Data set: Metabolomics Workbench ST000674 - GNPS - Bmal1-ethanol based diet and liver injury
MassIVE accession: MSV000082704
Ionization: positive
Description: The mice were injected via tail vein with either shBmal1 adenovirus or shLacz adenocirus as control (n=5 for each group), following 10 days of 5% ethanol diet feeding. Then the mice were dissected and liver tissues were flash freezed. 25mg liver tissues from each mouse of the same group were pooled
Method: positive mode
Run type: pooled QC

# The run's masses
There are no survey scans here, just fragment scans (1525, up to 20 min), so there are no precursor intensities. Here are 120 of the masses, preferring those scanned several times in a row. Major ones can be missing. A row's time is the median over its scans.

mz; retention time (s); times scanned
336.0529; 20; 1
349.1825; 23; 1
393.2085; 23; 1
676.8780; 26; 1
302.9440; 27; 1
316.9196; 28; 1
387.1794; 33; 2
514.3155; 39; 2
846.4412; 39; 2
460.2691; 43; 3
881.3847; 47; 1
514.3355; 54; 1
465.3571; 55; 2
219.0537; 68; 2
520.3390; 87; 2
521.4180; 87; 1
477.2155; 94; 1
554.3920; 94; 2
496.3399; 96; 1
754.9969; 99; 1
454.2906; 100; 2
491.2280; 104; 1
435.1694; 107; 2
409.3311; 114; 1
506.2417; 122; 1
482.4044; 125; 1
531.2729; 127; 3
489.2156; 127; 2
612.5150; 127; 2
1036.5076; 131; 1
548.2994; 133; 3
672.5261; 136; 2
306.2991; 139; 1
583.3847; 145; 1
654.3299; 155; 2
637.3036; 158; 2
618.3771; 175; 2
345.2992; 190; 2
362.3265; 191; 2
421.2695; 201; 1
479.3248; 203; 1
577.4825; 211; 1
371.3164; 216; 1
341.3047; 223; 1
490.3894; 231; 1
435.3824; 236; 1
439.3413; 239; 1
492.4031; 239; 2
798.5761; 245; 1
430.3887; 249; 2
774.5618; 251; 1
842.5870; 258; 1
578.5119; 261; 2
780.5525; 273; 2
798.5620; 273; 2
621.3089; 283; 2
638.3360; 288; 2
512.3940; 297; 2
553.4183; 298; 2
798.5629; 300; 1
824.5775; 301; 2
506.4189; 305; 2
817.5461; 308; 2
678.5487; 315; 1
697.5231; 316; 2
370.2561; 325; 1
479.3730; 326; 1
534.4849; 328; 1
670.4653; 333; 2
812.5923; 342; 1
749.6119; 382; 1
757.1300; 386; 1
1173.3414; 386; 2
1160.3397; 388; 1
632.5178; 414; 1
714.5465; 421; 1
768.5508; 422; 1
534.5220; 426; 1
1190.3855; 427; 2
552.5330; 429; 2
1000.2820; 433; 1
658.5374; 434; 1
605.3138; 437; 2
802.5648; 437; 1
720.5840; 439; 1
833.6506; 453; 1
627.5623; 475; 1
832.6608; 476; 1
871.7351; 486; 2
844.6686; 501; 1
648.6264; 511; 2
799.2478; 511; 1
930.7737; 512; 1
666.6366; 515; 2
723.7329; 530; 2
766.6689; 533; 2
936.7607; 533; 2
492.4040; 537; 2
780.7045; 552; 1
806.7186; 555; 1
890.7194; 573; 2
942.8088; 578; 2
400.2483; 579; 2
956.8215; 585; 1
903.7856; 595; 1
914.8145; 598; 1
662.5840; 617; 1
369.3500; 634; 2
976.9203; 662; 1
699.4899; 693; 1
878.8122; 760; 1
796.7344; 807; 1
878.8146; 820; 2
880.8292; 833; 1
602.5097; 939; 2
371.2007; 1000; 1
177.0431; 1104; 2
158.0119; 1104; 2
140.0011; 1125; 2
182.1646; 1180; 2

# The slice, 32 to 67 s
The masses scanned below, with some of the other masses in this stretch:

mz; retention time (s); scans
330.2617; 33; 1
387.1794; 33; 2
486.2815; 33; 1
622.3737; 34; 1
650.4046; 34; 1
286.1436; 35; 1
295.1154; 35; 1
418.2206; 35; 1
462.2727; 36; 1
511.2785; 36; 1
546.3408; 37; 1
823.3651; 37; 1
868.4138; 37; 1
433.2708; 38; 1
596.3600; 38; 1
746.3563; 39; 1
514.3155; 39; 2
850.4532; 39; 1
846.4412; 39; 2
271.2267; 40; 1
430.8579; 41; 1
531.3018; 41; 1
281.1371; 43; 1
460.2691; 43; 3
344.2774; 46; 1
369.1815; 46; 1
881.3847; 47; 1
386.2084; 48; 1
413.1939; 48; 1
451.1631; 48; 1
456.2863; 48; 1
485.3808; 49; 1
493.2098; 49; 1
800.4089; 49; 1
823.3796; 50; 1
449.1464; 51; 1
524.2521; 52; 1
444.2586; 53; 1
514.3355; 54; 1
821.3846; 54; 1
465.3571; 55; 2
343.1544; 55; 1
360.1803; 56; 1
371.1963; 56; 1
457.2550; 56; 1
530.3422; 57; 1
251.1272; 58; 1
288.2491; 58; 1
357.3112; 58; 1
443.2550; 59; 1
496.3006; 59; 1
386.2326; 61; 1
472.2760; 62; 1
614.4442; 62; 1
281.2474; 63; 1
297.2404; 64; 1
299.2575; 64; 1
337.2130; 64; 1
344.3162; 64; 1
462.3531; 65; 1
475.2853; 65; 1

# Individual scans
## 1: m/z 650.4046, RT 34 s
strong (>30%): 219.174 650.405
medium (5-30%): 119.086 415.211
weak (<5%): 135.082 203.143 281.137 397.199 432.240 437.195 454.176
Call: Small ions: 119.086 C9H11+. Candidate ion formulas, none certain: C39H56NO7+ 0.24.

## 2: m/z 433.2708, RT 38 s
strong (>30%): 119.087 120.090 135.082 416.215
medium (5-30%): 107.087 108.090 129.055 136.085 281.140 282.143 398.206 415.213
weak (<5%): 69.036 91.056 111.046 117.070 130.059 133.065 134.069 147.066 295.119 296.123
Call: Small ions: 135.082 C9H11O+, 129.055 C6H9O3+, 119.087 C9H11+.

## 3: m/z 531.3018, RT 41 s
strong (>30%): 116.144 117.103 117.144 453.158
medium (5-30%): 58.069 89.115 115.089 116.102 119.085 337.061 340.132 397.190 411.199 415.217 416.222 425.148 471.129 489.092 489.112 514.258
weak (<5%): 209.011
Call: Small ions: 117.103 C5H13N2O+, 116.144 C7H18N+.

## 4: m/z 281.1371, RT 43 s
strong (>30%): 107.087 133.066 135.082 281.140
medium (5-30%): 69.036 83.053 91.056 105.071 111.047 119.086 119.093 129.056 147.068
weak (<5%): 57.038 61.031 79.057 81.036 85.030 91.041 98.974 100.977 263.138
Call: Ion formula probably C15H21O5+. A better scan would help confirm this. Much of the strong signal is not assigned to this ion.

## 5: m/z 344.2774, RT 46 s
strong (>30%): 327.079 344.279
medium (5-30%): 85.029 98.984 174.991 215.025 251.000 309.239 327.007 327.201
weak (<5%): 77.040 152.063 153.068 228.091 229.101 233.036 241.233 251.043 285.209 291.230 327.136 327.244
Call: Composition C19H38NO4+; not identified further. Much of the strong signal is not assigned to this ion.

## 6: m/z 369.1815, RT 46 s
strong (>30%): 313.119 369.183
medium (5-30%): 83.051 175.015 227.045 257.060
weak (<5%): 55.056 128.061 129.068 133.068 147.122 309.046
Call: Ion formula probably C21H25N2O4+. Confidence 0.73.
Fragment ions:
- 227.045: C12H7N2O3+ (loss of C9H18O)
- 313.119: C17H17N2O4+ (loss of C4H8)
- 369.183: C21H25N2O4+ (precursor)

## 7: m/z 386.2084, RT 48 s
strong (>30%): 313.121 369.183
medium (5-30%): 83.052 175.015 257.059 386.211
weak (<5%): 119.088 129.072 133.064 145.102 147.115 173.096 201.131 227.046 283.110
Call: Ion formula probably C19H33NO5P+. Confidence 0.57.
Fragment ions:
- 175.015: C6H8O4P+
- 257.059: C11H14O5P+ (loss of C8H19N)
- 313.121: C15H22O5P+ (loss of C4H11N)
- 369.183: C19H30O5P+ (loss of NH3)
- 386.211: C19H33NO5P+ (precursor)

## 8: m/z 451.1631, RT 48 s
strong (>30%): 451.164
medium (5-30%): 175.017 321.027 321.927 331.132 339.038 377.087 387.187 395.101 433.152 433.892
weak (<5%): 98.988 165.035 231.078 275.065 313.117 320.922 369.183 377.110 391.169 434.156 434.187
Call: Mass differences fit H2O to 433.152, C4H8 to 395.101.

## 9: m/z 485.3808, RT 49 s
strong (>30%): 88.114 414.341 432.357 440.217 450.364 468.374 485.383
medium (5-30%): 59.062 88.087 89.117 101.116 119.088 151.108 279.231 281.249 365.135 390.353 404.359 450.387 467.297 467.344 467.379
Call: Small ions: 151.108 C5H15N2O3+, 88.087 C3H10N3+.

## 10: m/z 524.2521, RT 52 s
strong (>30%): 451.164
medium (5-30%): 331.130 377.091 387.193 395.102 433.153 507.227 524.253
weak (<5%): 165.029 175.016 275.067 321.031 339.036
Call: Not annotated.

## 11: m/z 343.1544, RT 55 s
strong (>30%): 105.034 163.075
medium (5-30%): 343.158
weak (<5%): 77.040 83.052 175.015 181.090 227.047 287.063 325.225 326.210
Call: [M+H]+ of C20H22O5; best candidate, uncertain: Di(propylene glycol) dibenzoate, CC(COCC(C)OC(=O)c1ccccc1)OC(=O)c1ccccc1. Confidence 0.68. Class: Benzene and substituted derivatives.
Chance of each structure for C20H22O5 [M+H]+:
- 0.68 Di(propylene glycol) dibenzoate, CC(COCC(C)OC(=O)c1ccccc1)OC(=O)c1ccccc1
- 0.09 2-(2-benzoyloxypropoxy)propyl benzoate, CC(COC(=O)c1ccccc1)OCC(C)OC(=O)c1ccccc1
- 0.08 3-(3-benzoyloxypropoxy)propyl benzoate, O=C(OCCCOCCCOC(=O)c1ccccc1)c1ccccc1
- 0.08 2-(1-benzoyloxypropan-2-yloxy)propyl benzoate, CC(COC(=O)c1ccccc1)OC(C)COC(=O)c1ccccc1
- 0.07 not listed
Fragment ions:
- 105.034: C7H5O+
- 163.075: C10H11O2+ (loss of C10H12O3)
- 343.158: C20H23O5+ (precursor)

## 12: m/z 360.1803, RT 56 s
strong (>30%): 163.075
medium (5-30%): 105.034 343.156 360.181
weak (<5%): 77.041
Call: Appears at about the same time as scan 11, and the two masses fit one molecule, C20H22O5, as [M+H]+ there and [M+NH4]+ here. Tentatively Di(propylene glycol) dibenzoate, CC(COCC(C)OC(=O)c1ccccc1)OC(=O)c1ccccc1 or a related isomer (C20H22O5, [M+NH4]+). Confidence 0.58.
Chance of each structure for C20H22O5 [M+NH4]+:
- 0.40 Di(propylene glycol) dibenzoate, CC(COCC(C)OC(=O)c1ccccc1)OC(=O)c1ccccc1
- 0.08 3-(3-benzoyloxypropoxy)propyl benzoate, O=C(OCCCOCCCOC(=O)c1ccccc1)c1ccccc1
- 0.04 2-(2-benzoyloxypropoxy)propyl benzoate, CC(COC(=O)c1ccccc1)OCC(C)OC(=O)c1ccccc1
- 0.03 2-(1-benzoyloxypropan-2-yloxy)propyl benzoate, CC(COC(=O)c1ccccc1)OC(C)COC(=O)c1ccccc1
- 0.45 not listed
Fragment ions:
- 105.034: C7H5O+
- 163.075: C10H11O2+ (loss of C10H15NO3)
- 343.156: C20H23O5+ (loss of NH3)
- 360.181: C20H26NO5+ (precursor)

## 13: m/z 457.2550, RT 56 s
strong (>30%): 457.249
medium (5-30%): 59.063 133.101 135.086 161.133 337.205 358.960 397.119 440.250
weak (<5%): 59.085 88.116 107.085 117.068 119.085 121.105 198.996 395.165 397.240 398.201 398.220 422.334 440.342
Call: Small ions: 161.133 C12H17+, 133.101 C10H13+, 59.085 C4H11+.

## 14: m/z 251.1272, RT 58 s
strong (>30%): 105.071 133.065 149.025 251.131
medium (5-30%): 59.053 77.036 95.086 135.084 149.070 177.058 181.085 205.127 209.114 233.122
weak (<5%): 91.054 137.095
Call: Mass differences fit C6H10O4 to 105.071. Candidate ion formulas, none certain: C14H19O4+ 0.65. If right, neutral C14H18O4, [M+H]+. Under C14H19O4+: peaks explained: 181.085 C10H13O3+, 149.025 C8H5O3+, 133.065 C9H9O+, 105.071 C8H9+, 95.086 C7H11+, 91.054 C7H7+.

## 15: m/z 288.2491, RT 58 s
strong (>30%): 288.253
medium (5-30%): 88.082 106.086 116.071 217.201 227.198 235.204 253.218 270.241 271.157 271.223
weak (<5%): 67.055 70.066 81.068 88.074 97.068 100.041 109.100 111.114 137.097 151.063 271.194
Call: Mass differences fit NH3 to 271.223, H2O to 270.241. Small ions: 70.066 C4H8N+, 67.055 C5H7+. Often a marker: 70.066 (proline immonium); isomers are possible.

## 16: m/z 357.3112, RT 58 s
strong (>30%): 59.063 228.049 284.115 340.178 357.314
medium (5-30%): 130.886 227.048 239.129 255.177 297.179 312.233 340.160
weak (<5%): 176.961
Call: Ion formula probably C20H41N2O3+. This ion alone may not settle the call.

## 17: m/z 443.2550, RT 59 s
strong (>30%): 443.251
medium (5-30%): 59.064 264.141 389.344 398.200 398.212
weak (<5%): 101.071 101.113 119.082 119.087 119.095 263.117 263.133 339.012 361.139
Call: Mass differences fit C2H7N to 398.200. Small ions: 119.087 C9H11+, 101.071 C4H9N2O+.

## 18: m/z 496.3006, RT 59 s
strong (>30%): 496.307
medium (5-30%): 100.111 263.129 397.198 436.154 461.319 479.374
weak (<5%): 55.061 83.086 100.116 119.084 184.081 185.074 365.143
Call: Small ions: 100.111 C6H14N+, 83.086 C6H11+.

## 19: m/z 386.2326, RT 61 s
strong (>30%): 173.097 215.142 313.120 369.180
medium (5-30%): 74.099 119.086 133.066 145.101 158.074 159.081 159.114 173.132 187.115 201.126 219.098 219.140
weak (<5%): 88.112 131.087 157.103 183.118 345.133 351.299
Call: Small ions: 173.132 C13H17+, 145.101 C11H13+, 119.086 C9H11+.

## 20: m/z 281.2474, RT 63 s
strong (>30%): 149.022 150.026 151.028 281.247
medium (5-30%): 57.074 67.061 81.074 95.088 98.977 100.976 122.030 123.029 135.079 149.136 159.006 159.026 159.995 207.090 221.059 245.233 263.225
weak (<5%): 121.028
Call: Ion formula probably C18H33O2+. A better scan would help confirm this. Much of the strong signal is not assigned to this ion.

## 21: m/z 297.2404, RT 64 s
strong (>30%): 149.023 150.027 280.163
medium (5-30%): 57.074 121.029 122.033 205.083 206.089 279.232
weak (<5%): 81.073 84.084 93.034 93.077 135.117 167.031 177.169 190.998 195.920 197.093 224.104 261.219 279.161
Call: Ion formula probably C18H33O3+. A better scan would help confirm this. Much of the strong signal is not assigned to this ion.

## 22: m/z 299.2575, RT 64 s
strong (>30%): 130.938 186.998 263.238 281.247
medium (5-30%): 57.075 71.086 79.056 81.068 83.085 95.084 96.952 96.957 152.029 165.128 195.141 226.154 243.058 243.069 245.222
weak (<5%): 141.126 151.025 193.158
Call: Composition C18H35O3+; not identified further.

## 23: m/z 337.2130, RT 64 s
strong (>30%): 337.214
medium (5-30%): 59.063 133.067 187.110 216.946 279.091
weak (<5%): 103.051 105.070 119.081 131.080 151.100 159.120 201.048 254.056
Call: Ion formula probably C18H34KO3+. This ion alone may not settle the call.

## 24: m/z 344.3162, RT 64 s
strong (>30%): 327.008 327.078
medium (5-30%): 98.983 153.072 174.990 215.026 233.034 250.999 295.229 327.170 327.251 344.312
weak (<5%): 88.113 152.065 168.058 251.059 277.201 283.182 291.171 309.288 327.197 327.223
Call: Ion formula probably C20H42NO3+. Much of the strong signal is not assigned to this ion.

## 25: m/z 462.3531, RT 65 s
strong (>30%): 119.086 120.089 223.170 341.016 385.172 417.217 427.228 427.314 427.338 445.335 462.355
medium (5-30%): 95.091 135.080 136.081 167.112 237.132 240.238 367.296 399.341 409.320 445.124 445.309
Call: Small ions: 119.086 C9H11+.

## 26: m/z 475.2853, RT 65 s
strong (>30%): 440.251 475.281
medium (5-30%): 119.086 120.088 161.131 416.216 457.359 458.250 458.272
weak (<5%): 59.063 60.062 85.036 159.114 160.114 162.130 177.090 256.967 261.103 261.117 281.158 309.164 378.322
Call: Mass differences fit H2O + NH3 to 440.251, C3H9N to 416.216. Small ions: 119.086 C9H11+.

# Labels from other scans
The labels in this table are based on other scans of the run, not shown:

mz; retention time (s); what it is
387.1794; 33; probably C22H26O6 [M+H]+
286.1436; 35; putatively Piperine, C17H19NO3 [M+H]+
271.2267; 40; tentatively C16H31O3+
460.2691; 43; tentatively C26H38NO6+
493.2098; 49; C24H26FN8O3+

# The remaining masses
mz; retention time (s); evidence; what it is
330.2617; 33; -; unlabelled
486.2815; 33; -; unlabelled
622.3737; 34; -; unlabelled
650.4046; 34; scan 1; unlabelled
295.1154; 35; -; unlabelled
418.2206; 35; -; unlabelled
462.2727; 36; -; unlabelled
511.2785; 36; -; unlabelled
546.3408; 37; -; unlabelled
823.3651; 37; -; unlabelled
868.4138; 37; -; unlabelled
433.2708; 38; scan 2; unlabelled
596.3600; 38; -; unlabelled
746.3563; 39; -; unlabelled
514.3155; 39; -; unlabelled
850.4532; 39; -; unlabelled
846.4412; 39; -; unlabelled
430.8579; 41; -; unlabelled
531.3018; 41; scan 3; unlabelled
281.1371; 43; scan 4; tentatively C15H21O5+ (the spectrum may be mixed)
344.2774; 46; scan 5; probably C19H38NO4+ (the spectrum may be mixed)
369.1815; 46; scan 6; tentatively C21H25N2O4+
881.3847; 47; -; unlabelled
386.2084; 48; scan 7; tentatively C19H33NO5P+
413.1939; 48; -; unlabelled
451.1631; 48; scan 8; unlabelled
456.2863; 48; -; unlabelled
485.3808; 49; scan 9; unlabelled
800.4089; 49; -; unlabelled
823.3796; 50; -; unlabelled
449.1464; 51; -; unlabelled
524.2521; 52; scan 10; unlabelled
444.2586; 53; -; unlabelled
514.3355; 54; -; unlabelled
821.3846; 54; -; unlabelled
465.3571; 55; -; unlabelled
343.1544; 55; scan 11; tentatively Di(propylene glycol) dibenzoate, C20H22O5 [M+H]+, usually a lab contaminant
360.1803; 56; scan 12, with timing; probably [M+NH4]+ of the molecule that gives 343.1544 (tentatively Di(propylene glycol) dibenzoate), usually a lab contaminant
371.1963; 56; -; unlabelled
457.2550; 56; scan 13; unlabelled
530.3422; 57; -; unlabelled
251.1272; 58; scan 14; unlabelled
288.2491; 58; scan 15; unlabelled
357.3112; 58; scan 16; tentatively C20H41N2O3+
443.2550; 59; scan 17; unlabelled
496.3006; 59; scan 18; unlabelled
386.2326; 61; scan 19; unlabelled
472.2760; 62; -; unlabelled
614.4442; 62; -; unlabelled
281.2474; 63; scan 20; tentatively C18H33O2+ (the spectrum may be mixed)
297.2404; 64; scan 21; tentatively C18H33O3+ (the spectrum may be mixed)
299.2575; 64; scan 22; probably C18H35O3+
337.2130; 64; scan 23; tentatively C18H34KO3+
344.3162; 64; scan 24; tentatively C20H42NO3+ (the spectrum may be mixed)
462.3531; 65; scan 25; unlabelled
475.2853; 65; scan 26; unlabelled

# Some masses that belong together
- At 55 s, 2 masses probably come from one molecule, tentatively Di(propylene glycol) dibenzoate (C20H22O5), usually a lab contaminant: 343.1544 [M+H]+ and 360.1803 [M+NH4]+.